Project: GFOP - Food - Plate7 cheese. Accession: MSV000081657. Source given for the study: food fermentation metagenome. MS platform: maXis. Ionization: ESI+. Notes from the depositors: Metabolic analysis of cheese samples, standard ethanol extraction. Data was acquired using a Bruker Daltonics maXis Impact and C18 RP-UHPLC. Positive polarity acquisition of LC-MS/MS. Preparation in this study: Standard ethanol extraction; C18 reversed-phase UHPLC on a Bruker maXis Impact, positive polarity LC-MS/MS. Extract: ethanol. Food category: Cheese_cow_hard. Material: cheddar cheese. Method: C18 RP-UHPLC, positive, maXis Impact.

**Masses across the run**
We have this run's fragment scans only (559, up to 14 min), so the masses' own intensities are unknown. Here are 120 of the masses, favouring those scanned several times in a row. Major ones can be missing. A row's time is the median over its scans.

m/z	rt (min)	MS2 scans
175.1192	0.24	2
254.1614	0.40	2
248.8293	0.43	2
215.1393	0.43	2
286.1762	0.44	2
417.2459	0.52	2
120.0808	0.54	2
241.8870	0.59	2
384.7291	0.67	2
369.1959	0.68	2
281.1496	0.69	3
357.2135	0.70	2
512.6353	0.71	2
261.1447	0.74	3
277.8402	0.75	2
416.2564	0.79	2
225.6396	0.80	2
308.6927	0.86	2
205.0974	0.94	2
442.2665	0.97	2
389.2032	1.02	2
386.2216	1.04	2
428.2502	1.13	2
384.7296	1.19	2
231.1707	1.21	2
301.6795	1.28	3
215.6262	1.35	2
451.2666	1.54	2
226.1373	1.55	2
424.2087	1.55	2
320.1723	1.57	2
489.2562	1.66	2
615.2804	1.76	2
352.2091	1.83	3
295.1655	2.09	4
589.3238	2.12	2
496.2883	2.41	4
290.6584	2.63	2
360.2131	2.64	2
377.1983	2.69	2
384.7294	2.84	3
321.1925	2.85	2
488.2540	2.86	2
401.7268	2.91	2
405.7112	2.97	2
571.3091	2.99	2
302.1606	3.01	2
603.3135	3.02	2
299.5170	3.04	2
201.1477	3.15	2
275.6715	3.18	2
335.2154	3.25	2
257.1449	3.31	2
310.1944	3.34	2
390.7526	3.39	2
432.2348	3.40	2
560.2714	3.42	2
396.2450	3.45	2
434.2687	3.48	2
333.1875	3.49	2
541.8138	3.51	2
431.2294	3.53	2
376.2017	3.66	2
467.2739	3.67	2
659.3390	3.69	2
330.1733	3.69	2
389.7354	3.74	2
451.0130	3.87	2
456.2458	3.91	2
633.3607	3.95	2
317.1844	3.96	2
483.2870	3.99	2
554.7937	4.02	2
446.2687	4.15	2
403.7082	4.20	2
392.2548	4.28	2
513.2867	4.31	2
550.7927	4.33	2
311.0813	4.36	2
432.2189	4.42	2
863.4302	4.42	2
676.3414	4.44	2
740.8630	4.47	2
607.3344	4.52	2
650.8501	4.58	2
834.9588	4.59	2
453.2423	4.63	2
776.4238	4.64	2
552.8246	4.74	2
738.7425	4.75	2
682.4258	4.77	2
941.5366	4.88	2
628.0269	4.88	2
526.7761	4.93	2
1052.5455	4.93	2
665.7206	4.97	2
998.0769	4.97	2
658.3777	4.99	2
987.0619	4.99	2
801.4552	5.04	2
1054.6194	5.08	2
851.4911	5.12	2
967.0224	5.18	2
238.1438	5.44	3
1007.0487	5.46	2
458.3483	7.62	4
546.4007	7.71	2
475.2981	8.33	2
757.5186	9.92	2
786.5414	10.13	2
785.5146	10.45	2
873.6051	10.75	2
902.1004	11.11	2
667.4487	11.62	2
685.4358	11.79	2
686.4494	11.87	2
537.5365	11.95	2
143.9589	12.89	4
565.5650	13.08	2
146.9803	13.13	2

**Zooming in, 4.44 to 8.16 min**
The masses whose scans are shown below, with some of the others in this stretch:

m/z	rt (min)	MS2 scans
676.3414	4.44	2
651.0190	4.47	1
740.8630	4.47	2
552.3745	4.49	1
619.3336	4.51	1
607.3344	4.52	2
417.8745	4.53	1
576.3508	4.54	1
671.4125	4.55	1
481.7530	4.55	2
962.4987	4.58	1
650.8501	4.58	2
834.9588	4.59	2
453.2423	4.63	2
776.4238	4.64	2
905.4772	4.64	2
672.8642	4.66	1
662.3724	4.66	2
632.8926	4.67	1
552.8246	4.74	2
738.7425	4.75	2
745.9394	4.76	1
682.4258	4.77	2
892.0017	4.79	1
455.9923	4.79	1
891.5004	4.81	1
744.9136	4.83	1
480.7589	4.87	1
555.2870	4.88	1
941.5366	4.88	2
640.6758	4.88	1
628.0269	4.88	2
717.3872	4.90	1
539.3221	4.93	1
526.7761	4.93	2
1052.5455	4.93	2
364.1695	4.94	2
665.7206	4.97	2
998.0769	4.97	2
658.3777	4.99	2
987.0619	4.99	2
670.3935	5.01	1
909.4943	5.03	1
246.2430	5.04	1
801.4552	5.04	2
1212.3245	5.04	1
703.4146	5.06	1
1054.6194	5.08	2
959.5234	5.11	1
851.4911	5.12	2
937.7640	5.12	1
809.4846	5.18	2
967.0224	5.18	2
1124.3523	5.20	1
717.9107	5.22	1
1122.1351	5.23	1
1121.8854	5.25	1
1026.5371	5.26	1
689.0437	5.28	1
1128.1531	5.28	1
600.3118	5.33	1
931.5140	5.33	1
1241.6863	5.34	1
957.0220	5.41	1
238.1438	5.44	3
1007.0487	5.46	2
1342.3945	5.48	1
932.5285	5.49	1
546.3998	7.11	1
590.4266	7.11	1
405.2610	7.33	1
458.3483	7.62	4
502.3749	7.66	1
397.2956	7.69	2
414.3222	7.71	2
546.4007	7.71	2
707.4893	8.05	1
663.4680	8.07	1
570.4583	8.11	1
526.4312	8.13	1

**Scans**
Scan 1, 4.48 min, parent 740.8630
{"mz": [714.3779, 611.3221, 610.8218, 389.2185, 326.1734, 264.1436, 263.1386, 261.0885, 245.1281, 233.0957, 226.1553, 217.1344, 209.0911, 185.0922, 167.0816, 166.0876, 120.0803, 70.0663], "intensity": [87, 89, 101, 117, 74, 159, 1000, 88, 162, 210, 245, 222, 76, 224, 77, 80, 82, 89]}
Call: Fragments with one fitting formula: 167.0816 C8H11N2O2+, 120.0803 C8H10N+. No confident formula. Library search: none.

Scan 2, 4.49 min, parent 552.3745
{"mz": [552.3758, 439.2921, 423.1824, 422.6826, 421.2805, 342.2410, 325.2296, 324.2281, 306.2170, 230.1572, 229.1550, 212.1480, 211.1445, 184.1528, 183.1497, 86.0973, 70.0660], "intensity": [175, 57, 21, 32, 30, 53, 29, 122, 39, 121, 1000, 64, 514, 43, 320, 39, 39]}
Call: Likely formula C28H49N5O6 ([M+H]+, ion C28H50N5O6+). Class: Carboxylic acids and derivatives.
Ranked candidates for C28H49N5O6 [M+H]+: CC(C)CC(N)C(=O)N1CCCC1C(=O)NC(CC(C)C)C(=O)N1CCCC1C(=O)NC(CC(C)C)C(=O)O: 33%; CCC(C)C(N)C(=O)N1CCCC1C(=O)NC(C(=O)N1CCCC1C(=O)NC(C(=O)O)C(C)CC)C(C)CC (in silico): 10%; not listed: 57%
Peak assignments: 183.1497 C10H19N2O+; 211.1445 C11H19N2O2+; 229.1550 C11H21N2O3+; 324.2281 C17H30N3O3+; 439.2921 C22H39N4O5+; 552.3758 precursor

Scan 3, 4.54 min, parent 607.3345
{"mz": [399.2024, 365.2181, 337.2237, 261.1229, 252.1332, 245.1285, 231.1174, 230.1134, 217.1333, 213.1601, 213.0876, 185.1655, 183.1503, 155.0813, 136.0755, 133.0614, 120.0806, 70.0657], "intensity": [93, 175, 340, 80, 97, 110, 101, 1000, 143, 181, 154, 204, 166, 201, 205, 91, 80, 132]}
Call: Fragments with one fitting formula: 155.0813 C7H11N2O2+, 136.0755 C8H10NO+, 120.0806 C8H10N+, 70.0657 C4H8N+. Commonly read as 136.0755 (tyrosine immonium), though other structures fit. Candidate ion formulas, none certain: C30H47N4O9+ 0.17. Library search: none.

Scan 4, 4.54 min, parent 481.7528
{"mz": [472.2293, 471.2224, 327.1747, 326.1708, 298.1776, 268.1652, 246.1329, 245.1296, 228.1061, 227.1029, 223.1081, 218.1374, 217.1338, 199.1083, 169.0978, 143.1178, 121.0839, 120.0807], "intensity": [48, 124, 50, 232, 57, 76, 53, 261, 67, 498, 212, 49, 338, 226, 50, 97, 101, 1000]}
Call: Fragments with one fitting formula: 143.1178 C7H15N2O+, 120.0807 C8H10N+. Commonly read as 120.0807 (phenylalanine immonium), though other structures fit. No confident formula. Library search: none.

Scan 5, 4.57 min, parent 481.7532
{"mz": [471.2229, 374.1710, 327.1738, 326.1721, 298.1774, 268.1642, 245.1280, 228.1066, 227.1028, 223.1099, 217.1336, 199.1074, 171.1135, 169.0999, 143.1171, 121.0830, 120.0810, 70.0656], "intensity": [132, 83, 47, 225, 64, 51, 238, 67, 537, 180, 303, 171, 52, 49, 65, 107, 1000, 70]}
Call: Fragments with one fitting formula: 171.1135 C8H15N2O2+, 120.0810 C8H10N+, 70.0656 C4H8N+. Commonly read as 120.0810 (phenylalanine immonium), though other structures fit. No confident formula. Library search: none.

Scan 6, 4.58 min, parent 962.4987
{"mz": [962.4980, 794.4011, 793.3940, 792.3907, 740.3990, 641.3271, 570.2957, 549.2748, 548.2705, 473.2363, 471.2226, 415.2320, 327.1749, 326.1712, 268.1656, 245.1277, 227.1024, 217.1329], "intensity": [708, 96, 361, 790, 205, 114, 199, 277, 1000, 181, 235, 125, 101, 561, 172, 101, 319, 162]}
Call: Likely formula C48H67N9O12 ([M+H]+, ion C48H68N9O12+). Class: Carboxylic acids and derivatives.
Ranked candidates for C48H67N9O12 [M+H]+: CC(NC(=O)C(N)C(C)C)C(=O)N1CCCC1C(=O)NC(Cc1ccccc1)C(=O)N1CCCC1C(=O)NC(CCC(=O)O)C(=O)NC(C(=O)NC(Cc1ccccc1)C(=O)NCC(=O)O)C(C)C (in silico): 14%; not listed: 86%
Peak assignments: 217.1329 C13H17N2O+; 227.1024 C10H15N2O4+; 245.1277 C14H17N2O2+; 268.1656 C13H22N3O3+; 415.2320 C21H35O8+; 473.2363 C19H33N6O8+; 962.4980 precursor

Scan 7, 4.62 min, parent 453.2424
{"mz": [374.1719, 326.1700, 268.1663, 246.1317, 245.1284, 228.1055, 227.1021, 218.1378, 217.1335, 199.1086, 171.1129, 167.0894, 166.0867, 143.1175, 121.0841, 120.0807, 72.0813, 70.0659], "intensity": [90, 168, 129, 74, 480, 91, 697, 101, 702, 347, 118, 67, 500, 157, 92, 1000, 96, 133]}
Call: Fragments with one fitting formula: 171.1129 C8H15N2O2+, 166.0867 C9H12NO2+, 143.1175 C7H15N2O+, 120.0807 C8H10N+, 72.0813 C4H10N+. Commonly read as 120.0807 (phenylalanine immonium), though other structures fit. No confident formula. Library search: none.

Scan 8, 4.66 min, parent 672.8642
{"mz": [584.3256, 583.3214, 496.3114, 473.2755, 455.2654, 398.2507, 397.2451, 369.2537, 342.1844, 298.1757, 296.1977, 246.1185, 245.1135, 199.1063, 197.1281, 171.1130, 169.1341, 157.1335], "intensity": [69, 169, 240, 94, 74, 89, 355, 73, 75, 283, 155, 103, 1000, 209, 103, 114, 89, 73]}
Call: Fragments with one fitting formula: 171.1130 C8H15N2O2+, 169.1341 C9H17N2O+, 157.1335 C8H17N2O+. No confident formula. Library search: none.

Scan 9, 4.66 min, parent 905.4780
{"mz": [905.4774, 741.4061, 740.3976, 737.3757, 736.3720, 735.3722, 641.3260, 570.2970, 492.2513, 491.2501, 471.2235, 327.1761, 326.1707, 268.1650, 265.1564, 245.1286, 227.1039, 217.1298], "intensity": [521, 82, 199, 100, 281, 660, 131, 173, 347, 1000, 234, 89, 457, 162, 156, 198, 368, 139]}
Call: [M+H]+ of C46H64N8O11; probably CC(NC(=O)C(N)C(C)C)C(=O)N1CCCC1C(=O)NC(Cc1ccccc1)C(=O)N1CCCC1C(=O)NC(CCC(=O)O)C(=O)NC(C(=O)NC(Cc1ccccc1)C(=O)O)C(C)C or a near isomer. Class: Carboxylic acids and derivatives.
Peak assignments: 217.1298 C8H17N4O3+; 227.1039 C11H11N6+; 245.1286 C14H17N2O2+; 268.1650 C13H22N3O3+; 326.1707 C15H24N3O5+; 570.2970 C34H40N3O5+; 740.3976 C37H54N7O9+; 905.4774 precursor

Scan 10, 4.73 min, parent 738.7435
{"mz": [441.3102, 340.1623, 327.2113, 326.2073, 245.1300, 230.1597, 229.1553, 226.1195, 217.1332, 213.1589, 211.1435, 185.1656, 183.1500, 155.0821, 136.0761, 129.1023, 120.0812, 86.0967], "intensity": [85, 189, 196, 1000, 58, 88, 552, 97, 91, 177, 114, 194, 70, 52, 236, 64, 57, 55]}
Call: Fragments with one fitting formula: 155.0821 C7H11N2O2+, 136.0761 C8H10NO+, 129.1023 C6H13N2O+, 120.0812 C8H10N+, 86.0967 C5H12N+. Commonly read as 136.0761 (tyrosine immonium), though other structures fit. No confident formula. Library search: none.

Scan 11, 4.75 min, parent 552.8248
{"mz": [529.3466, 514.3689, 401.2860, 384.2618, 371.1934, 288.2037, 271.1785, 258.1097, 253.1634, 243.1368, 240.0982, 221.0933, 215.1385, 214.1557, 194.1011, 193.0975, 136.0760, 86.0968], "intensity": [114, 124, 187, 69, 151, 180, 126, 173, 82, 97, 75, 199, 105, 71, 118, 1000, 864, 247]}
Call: Fragments with one fitting formula: 136.0760 C8H10NO+, 86.0968 C5H12N+. Commonly read as 136.0760 (tyrosine immonium), 86.0968 (leucine or isoleucine immonium), though other structures fit. No confident formula. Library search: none.

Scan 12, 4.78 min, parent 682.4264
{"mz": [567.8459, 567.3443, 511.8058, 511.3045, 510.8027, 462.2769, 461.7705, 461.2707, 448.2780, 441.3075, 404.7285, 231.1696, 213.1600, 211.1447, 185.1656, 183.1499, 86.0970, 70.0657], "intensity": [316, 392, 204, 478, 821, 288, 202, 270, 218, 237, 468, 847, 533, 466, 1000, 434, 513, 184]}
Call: Fragments with one fitting formula: 86.0970 C5H12N+, 70.0657 C4H8N+. Commonly read as 86.0970 (leucine or isoleucine immonium), 70.0657 (proline immonium), though other structures fit. No confident formula. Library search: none.

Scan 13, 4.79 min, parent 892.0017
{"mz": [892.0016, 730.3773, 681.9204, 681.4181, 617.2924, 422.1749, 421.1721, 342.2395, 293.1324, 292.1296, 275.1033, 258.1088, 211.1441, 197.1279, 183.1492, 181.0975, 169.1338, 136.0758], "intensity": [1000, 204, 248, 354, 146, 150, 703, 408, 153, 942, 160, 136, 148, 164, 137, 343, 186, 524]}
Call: Fragments with one fitting formula: 169.1338 C9H17N2O+, 136.0758 C8H10NO+. Commonly read as 136.0758 (tyrosine immonium), though other structures fit. No confident formula. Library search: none.

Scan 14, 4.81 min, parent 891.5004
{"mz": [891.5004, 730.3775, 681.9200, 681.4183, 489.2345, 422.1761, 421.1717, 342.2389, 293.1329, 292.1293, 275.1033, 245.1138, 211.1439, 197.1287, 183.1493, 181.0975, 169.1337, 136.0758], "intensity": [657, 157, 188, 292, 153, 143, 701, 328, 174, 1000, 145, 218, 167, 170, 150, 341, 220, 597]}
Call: Fragments with one fitting formula: 169.1337 C9H17N2O+, 136.0758 C8H10NO+. Commonly read as 136.0758 (tyrosine immonium), though other structures fit. No confident formula. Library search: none.

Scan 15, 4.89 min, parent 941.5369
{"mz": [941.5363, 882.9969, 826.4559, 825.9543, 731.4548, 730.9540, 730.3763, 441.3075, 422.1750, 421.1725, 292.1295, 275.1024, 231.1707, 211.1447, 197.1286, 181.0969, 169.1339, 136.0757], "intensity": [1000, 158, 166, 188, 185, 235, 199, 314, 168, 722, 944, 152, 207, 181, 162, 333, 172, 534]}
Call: Fragments with one fitting formula: 169.1339 C9H17N2O+, 136.0757 C8H10NO+. Commonly read as 136.0757 (tyrosine immonium), though other structures fit. No confident formula. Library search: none.

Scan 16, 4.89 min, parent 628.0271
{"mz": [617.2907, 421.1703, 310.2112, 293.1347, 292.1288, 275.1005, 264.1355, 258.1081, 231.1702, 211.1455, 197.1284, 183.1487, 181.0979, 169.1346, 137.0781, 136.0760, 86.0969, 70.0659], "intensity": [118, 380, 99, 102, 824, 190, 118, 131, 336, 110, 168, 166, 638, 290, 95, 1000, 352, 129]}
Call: Fragments with one fitting formula: 136.0760 C8H10NO+, 86.0969 C5H12N+. Commonly read as 136.0760 (tyrosine immonium), 86.0969 (leucine or isoleucine immonium), though other structures fit. No confident formula. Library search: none.

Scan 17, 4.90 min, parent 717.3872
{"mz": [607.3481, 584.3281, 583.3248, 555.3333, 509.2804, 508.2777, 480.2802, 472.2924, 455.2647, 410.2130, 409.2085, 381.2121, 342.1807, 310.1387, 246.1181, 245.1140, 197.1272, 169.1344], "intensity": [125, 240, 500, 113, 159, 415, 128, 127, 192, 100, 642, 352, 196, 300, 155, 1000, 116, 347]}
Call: Precursor loses C6H10O5 to 555.3333. No confident formula. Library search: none.

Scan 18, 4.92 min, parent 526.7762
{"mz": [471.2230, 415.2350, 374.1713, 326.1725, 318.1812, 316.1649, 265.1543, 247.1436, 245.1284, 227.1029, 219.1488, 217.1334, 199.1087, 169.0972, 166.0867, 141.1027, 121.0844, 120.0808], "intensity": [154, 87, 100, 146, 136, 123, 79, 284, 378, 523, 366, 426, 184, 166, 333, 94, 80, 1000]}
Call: Fragments with one fitting formula: 169.0972 C8H13N2O2+, 166.0867 C9H12NO2+, 141.1027 C7H13N2O+, 120.0808 C8H10N+. Commonly read as 120.0808 (phenylalanine immonium), though other structures fit. No confident formula. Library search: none.

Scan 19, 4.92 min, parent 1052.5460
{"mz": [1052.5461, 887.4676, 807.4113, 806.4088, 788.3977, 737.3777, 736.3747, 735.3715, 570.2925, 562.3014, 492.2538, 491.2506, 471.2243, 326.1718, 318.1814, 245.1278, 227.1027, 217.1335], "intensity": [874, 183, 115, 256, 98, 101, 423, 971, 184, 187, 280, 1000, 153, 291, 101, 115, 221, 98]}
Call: Tentatively CC(NC(=O)C(NC(=O)C(N)Cc1ccccc1)C(C)C)C(=O)N1CCCC1C(=O)NC(Cc1ccccc1)C(=O)N1CCCC1C(=O)NC(CCC(=O)O)C(=O)NC(C(=O)NC(Cc1ccccc1)C(=O)O)C(C)C or a related isomer (C55H73N9O12, [M+H]+). Class: Carboxylic acids and derivatives.
Peak assignments: 217.1335 C13H17N2O+; 227.1027 C10H15N2O4+; 245.1278 C14H17N2O2+; 318.1814 C17H24N3O3+; 1052.5461 precursor

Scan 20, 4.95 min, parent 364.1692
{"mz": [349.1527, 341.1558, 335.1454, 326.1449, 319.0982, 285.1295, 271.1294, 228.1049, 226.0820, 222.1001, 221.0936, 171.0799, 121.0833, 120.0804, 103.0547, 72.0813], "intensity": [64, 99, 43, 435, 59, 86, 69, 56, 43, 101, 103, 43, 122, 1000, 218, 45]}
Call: Fragments with one fitting formula: 120.0804 C8H10N+, 103.0547 C8H7+. Commonly read as 120.0804 (phenylalanine immonium), though other structures fit. No confident formula. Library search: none.

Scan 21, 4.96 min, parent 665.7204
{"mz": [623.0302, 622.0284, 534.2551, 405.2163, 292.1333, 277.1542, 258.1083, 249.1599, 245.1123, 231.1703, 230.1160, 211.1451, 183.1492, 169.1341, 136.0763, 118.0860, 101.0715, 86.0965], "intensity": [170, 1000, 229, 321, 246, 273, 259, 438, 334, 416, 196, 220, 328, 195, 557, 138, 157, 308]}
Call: Fragments with one fitting formula: 169.1341 C9H17N2O+, 136.0763 C8H10NO+, 118.0860 C5H12NO2+, 101.0715 C4H9N2O+, 86.0965 C5H12N+. Commonly read as 136.0763 (tyrosine immonium), 86.0965 (leucine or isoleucine immonium), though other structures fit. No confident formula. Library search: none.

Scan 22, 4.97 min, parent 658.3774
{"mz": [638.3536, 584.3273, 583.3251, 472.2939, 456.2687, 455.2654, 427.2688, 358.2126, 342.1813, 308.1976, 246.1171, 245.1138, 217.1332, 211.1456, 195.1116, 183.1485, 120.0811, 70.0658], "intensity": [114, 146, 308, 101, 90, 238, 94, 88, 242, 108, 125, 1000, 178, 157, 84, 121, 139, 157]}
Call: Fragments with one fitting formula: 120.0811 C8H10N+. No confident formula. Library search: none.

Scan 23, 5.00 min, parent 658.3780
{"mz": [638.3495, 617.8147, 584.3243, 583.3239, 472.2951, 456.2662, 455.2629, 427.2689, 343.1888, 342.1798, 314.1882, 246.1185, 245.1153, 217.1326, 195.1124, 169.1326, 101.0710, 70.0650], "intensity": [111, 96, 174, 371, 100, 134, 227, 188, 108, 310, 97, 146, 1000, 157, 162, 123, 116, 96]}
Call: Fragments with one fitting formula: 101.0710 C4H9N2O+, 70.0650 C4H8N+. No confident formula. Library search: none.

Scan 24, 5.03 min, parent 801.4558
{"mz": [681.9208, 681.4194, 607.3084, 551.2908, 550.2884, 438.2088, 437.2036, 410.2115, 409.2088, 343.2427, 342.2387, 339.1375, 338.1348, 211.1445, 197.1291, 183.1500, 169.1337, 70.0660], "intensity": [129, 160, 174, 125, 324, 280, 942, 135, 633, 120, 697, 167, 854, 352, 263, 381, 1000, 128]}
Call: Fragments with one fitting formula: 169.1337 C9H17N2O+. No confident formula. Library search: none.

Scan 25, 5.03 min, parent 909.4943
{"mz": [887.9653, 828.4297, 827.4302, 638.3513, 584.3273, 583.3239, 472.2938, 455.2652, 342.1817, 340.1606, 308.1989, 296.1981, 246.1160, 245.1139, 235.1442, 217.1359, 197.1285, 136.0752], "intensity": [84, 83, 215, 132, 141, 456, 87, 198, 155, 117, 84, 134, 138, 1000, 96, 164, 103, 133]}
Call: No confident formula. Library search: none.

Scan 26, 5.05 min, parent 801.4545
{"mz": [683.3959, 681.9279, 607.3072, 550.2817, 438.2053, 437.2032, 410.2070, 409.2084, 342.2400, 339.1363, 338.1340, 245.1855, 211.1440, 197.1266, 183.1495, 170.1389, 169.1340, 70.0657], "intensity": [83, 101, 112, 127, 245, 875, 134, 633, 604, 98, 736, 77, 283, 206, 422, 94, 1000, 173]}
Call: Fragments with one fitting formula: 169.1340 C9H17N2O+, 70.0657 C4H8N+. Commonly read as 70.0657 (proline immonium), though other structures fit. No confident formula. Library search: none.

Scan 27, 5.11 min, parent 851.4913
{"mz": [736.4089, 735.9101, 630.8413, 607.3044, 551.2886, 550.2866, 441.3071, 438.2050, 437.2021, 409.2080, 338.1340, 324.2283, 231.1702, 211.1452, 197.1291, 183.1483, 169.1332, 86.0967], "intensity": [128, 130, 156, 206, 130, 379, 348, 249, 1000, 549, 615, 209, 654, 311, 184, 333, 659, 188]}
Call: Fragments with one fitting formula: 169.1332 C9H17N2O+, 86.0967 C5H12N+. Commonly read as 86.0967 (leucine or isoleucine immonium), though other structures fit. No confident formula. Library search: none.

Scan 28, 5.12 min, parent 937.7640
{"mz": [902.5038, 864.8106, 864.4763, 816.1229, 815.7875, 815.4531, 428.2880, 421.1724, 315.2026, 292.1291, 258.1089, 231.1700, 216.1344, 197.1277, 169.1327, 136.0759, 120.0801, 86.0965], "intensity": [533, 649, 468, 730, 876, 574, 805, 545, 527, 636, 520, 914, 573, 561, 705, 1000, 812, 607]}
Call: Fragments with one fitting formula: 136.0759 C8H10NO+, 86.0965 C5H12N+. Commonly read as 136.0759 (tyrosine immonium), 86.0965 (leucine or isoleucine immonium), though other structures fit. No confident formula. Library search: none.

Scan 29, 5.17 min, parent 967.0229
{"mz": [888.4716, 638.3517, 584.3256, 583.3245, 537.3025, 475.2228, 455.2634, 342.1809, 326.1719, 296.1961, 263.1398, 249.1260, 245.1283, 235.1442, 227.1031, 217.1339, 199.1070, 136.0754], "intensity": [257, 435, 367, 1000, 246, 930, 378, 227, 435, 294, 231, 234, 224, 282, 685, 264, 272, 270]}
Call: Fragments with one fitting formula: 136.0754 C8H10NO+. Commonly read as 136.0754 (tyrosine immonium), though other structures fit. No confident formula. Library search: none.

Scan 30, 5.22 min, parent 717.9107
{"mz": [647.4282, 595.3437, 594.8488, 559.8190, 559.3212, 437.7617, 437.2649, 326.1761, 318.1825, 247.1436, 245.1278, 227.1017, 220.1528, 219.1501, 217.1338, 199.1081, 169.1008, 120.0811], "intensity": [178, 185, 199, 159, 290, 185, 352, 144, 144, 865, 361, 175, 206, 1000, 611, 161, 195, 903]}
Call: Fragments with one fitting formula: 169.1008 C13H13+, 120.0811 C8H10N+. Commonly read as 120.0811 (phenylalanine immonium), though other structures fit. No confident formula. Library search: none.

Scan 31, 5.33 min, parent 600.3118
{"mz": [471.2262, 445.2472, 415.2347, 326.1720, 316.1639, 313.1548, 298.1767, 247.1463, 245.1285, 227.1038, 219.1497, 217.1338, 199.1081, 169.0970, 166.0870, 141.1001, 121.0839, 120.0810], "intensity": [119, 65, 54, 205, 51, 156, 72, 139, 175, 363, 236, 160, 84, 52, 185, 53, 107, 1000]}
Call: Fragments with one fitting formula: 169.0970 C8H13N2O2+, 120.0810 C8H10N+. Commonly read as 120.0810 (phenylalanine immonium), though other structures fit. No confident formula. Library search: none.

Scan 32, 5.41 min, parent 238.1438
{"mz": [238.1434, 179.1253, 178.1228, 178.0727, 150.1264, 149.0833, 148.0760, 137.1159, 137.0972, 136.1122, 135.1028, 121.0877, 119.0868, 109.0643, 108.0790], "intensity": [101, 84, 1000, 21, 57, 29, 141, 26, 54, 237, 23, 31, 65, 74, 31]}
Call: Likely formula C13H19NO3 ([M+H]+, ion C13H20NO3+).
Peak assignments: 109.0643 C7H9O+; 136.1122 C9H14N+; 148.0760 C9H10NO+; 178.1228 C11H16NO+; 238.1434 precursor

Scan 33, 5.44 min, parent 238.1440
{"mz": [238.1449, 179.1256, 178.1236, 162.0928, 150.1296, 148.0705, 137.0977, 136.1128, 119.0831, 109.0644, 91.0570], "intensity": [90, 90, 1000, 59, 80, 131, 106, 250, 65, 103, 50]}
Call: Likely formula C13H19NO3 ([M+H]+, ion C13H20NO3+). A better scan would help confirm this.
Peak assignments: 109.0644 C7H9O+; 136.1128 C9H14N+; 178.1236 C11H16NO+; 238.1449 precursor

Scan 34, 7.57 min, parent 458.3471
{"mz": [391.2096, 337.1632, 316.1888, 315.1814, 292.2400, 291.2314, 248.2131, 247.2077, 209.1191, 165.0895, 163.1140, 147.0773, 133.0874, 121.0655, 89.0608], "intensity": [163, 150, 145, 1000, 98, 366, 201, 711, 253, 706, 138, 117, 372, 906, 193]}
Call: Best ion formula, uncertain: C25H48NO6+. A better scan would help confirm this.

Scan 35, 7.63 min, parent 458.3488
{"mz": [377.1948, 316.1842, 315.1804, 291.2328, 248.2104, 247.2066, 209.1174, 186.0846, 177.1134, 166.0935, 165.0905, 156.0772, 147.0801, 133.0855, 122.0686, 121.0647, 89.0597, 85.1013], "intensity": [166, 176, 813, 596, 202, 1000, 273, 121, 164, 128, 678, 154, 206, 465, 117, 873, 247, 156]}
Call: Tentatively CCCCCCC(C)(C)c1ccc(OCCOCCOCCOCCOCCO)cc1 or a related isomer (C25H44O6, [M+NH4]+). Class: Benzene and substituted derivatives.
Ranked candidates for C25H44O6 [M+NH4]+: CCCCCCC(C)(C)c1ccc(OCCOCCOCCOCCOCCO)cc1: 43%; CCCCCCCCCc1ccc(OCCOCCOCCOCCOCCO)cc1: 11%; CCCCCC(C)(CC)c1ccc(OCCOCCOCCOCCOCCO)cc1: 4%; CCC(C)CCC(CC)c1ccc(OCCOCCOCCOCCOCCO)cc1: 4%; not listed: 38%
Peak assignments: 85.1013 C6H13+; 121.0647 C8H9O+; 147.0801 C10H11O+; 165.0905 C10H13O2+; 209.1174 C12H17O3+; 247.2066 C17H27O+; 315.1804 C16H27O6+

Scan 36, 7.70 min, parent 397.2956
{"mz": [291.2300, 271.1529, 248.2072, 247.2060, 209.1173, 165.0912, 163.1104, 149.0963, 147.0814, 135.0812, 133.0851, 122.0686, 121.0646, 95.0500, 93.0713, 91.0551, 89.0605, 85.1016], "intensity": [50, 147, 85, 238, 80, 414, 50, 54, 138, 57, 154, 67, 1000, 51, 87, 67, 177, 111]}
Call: Likely formula C23H40O5 ([M+H]+, ion C23H41O5+).
Ranked candidates for C23H40O5 [M+H]+: CCCCCCC(C)(C)c1ccc(OCCOCCOCCOCCO)cc1: 25%; nonoxynol 4, CCCCCCCCCc1ccc(OCCOCCOCCOCCO)cc1: 19%; not listed: 56%
Peak assignments: 85.1016 C6H13+; 91.0551 C7H7+; 95.0500 C6H7O+; 121.0646 C8H9O+; 135.0812 C9H11O+; 147.0814 C10H11O+; 149.0963 C10H13O+; 165.0912 C10H13O2+; 209.1173 C12H17O3+; 247.2060 C17H27O+

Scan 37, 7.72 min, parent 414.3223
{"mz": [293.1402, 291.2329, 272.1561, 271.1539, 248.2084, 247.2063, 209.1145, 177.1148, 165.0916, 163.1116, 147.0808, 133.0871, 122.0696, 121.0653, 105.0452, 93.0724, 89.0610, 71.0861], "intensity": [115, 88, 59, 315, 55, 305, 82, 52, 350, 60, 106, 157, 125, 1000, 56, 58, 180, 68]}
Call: Appears at about the same time as scan 36, and together they fit one molecule, C23H40O5, as [M+H]+ there and [M+NH4]+ here. The ion is then C23H44NO5+.
Peak assignments: 71.0861 C5H11+; 121.0653 C8H9O+; 147.0808 C10H11O+; 163.1116 C11H15O+; 165.0916 C10H13O2+; 271.1539 C14H23O5+

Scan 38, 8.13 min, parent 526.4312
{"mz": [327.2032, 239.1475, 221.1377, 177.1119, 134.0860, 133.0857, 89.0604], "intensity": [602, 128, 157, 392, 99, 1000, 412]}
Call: Likely formula C27H56O8 ([M+NH4]+, ion C27H60NO8+). Class: Organooxygen compounds.
Ranked candidates for C27H56O8 [M+NH4]+: CCCCCCCCCCCCCOCCOCCOCCOCCOCCOCCOCCO: 19%; CCCCCCCCCCCC(C)OCCOCCOCCOCCOCCOCCOCCO (in silico): 10%; not listed: 71%

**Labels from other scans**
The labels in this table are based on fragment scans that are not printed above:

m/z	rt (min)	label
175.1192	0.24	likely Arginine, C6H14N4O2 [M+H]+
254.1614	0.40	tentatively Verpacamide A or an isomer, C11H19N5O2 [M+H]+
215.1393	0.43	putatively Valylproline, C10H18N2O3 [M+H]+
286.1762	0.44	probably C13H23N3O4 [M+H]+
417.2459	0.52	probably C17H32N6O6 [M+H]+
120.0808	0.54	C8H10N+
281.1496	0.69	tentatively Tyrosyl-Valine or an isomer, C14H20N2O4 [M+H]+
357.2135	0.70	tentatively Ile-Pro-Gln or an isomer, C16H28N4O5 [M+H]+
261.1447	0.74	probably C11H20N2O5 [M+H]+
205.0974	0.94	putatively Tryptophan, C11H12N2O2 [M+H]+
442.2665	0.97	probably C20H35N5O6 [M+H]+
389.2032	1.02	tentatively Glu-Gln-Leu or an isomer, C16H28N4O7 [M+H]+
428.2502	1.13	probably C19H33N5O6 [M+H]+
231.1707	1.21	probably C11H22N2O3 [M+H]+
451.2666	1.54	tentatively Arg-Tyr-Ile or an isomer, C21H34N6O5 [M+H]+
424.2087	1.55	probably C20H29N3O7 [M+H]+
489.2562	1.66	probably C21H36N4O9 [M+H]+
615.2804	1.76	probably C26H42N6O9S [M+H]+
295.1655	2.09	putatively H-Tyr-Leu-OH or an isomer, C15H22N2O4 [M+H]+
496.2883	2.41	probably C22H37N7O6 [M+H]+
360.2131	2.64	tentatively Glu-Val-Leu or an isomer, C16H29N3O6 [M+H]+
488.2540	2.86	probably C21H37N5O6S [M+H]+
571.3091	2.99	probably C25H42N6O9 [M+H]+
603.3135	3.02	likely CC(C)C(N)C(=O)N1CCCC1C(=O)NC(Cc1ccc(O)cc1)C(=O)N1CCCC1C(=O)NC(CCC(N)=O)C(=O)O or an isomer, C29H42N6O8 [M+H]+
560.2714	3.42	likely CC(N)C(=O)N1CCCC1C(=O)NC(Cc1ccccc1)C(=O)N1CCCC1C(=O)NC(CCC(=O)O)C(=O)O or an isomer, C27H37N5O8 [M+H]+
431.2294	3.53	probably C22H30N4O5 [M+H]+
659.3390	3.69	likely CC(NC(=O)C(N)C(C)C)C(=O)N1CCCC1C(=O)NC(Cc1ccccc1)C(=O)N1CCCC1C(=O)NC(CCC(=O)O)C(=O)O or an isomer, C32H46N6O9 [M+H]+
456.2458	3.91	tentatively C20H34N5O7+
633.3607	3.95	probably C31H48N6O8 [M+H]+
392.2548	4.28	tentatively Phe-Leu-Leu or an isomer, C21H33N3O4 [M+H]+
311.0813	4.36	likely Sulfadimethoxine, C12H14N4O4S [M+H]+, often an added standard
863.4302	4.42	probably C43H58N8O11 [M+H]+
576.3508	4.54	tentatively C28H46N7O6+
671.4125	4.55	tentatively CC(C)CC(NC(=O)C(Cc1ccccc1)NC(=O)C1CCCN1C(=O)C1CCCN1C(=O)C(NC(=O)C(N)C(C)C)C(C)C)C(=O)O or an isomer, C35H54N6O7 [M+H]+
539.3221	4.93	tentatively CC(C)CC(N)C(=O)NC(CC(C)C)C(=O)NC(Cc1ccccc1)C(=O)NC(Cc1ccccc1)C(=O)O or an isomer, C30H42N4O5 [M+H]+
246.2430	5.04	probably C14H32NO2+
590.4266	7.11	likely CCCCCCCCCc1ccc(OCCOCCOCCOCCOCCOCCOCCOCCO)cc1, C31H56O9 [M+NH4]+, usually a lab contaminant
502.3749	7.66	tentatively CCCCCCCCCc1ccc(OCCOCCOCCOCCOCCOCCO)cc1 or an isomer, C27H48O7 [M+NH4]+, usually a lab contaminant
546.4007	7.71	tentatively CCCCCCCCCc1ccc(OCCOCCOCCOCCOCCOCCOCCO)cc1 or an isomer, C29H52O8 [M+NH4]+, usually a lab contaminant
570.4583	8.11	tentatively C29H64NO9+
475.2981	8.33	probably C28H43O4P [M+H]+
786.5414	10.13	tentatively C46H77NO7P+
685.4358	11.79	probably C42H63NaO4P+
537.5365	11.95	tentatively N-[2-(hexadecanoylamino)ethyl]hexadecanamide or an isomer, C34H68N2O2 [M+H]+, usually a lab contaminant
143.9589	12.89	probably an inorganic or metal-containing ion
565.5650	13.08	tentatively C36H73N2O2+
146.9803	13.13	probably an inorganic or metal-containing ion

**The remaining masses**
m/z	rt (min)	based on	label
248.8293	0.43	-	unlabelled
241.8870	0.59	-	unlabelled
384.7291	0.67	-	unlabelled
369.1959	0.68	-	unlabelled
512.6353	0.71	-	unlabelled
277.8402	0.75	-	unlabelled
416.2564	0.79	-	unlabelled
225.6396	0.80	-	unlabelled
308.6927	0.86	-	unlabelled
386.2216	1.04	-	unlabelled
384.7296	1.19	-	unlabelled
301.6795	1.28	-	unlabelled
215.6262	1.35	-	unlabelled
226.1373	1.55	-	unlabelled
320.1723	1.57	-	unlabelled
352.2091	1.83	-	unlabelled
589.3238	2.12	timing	probably [2M+H]+ of the molecule that gives 295.1655 (putatively H-Tyr-Leu-OH or an isomer)
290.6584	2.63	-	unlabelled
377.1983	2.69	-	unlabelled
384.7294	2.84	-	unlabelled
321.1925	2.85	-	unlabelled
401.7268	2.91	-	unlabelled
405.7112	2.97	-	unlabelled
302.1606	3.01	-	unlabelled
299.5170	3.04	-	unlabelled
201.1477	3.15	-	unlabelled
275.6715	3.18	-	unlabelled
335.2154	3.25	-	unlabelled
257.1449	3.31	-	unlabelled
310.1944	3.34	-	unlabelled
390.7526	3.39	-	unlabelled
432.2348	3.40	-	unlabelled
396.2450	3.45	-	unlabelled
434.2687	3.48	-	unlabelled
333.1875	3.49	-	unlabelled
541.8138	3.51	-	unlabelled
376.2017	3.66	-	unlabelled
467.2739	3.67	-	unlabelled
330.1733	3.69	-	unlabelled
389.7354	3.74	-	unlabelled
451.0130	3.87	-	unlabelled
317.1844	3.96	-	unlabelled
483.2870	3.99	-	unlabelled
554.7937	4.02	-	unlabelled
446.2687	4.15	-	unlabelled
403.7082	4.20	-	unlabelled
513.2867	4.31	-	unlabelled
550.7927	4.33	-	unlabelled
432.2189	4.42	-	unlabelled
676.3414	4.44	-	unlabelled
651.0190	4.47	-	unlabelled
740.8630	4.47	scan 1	unlabelled
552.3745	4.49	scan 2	probably C28H49N5O6 [M+H]+
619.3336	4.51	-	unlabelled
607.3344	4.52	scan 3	unlabelled
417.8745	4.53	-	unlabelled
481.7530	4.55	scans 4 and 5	unlabelled
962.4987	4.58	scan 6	probably C48H67N9O12 [M+H]+
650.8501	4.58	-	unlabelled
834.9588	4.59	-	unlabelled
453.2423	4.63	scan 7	unlabelled
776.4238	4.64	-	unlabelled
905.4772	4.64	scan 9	likely CC(NC(=O)C(N)C(C)C)C(=O)N1CCCC1C(=O)NC(Cc1ccccc1)C(=O)N1CCCC1C(=O)NC(CCC(=O)O)C(=O)NC(C(=O)NC(Cc1ccccc1)C(=O)O)C(C)C or an isomer, C46H64N8O11 [M+H]+
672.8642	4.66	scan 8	unlabelled
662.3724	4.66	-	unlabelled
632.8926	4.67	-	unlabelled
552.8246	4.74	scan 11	unlabelled
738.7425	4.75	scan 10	unlabelled
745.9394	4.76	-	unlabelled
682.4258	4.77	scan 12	unlabelled
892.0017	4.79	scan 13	unlabelled
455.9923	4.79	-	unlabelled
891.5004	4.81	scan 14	unlabelled
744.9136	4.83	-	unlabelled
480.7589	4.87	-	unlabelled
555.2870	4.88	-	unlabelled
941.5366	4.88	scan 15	unlabelled
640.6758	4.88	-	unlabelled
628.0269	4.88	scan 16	unlabelled
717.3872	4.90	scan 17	unlabelled
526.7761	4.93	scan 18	unlabelled
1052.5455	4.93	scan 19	tentatively CC(NC(=O)C(NC(=O)C(N)Cc1ccccc1)C(C)C)C(=O)N1CCCC1C(=O)NC(Cc1ccccc1)C(=O)N1CCCC1C(=O)NC(CCC(=O)O)C(=O)NC(C(=O)NC(Cc1ccccc1)C(=O)O)C(C)C or an isomer, C55H73N9O12 [M+H]+
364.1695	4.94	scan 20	unlabelled
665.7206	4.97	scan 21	unlabelled
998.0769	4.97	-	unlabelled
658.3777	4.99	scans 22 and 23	unlabelled
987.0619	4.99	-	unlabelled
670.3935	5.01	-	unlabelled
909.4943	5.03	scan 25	unlabelled
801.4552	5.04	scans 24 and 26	unlabelled
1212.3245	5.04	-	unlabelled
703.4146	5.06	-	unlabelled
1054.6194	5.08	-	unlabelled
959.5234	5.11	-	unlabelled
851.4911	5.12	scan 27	unlabelled
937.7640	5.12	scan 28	unlabelled
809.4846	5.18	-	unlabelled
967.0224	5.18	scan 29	unlabelled
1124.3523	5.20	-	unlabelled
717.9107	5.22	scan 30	unlabelled
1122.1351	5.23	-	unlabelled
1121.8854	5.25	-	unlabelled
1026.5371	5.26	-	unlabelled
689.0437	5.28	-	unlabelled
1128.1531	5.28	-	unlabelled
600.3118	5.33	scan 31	unlabelled
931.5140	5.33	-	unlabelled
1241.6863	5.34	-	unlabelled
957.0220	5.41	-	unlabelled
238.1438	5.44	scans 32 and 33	probably C13H19NO3 [M+H]+
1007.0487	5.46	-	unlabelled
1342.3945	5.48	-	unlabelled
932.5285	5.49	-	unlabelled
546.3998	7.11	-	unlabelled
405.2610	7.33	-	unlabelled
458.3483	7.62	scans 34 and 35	tentatively CCCCCCC(C)(C)c1ccc(OCCOCCOCCOCCOCCO)cc1 or an isomer, C25H44O6 [M+NH4]+, usually a lab contaminant
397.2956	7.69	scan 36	probably C23H40O5 [M+H]+
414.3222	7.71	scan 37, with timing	probably [M+NH4]+ of the molecule that gives 397.2956 (C23H40O5)
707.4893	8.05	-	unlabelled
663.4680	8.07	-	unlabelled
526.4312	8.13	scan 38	probably C27H56O8 [M+NH4]+
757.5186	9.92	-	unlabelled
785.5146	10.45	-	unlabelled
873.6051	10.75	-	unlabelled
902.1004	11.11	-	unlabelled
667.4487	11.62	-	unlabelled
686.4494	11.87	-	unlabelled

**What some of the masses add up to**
- At 2.09 min, 2 masses probably come from one molecule, putatively H-Tyr-Leu-OH or an isomer (C15H22N2O4): 295.1655 [M+H]+ and 589.3238 [2M+H]+.
- At 7.69 min, 2 masses probably come from one molecule, C23H40O5: 397.2956 [M+H]+ and 414.3222 [M+NH4]+.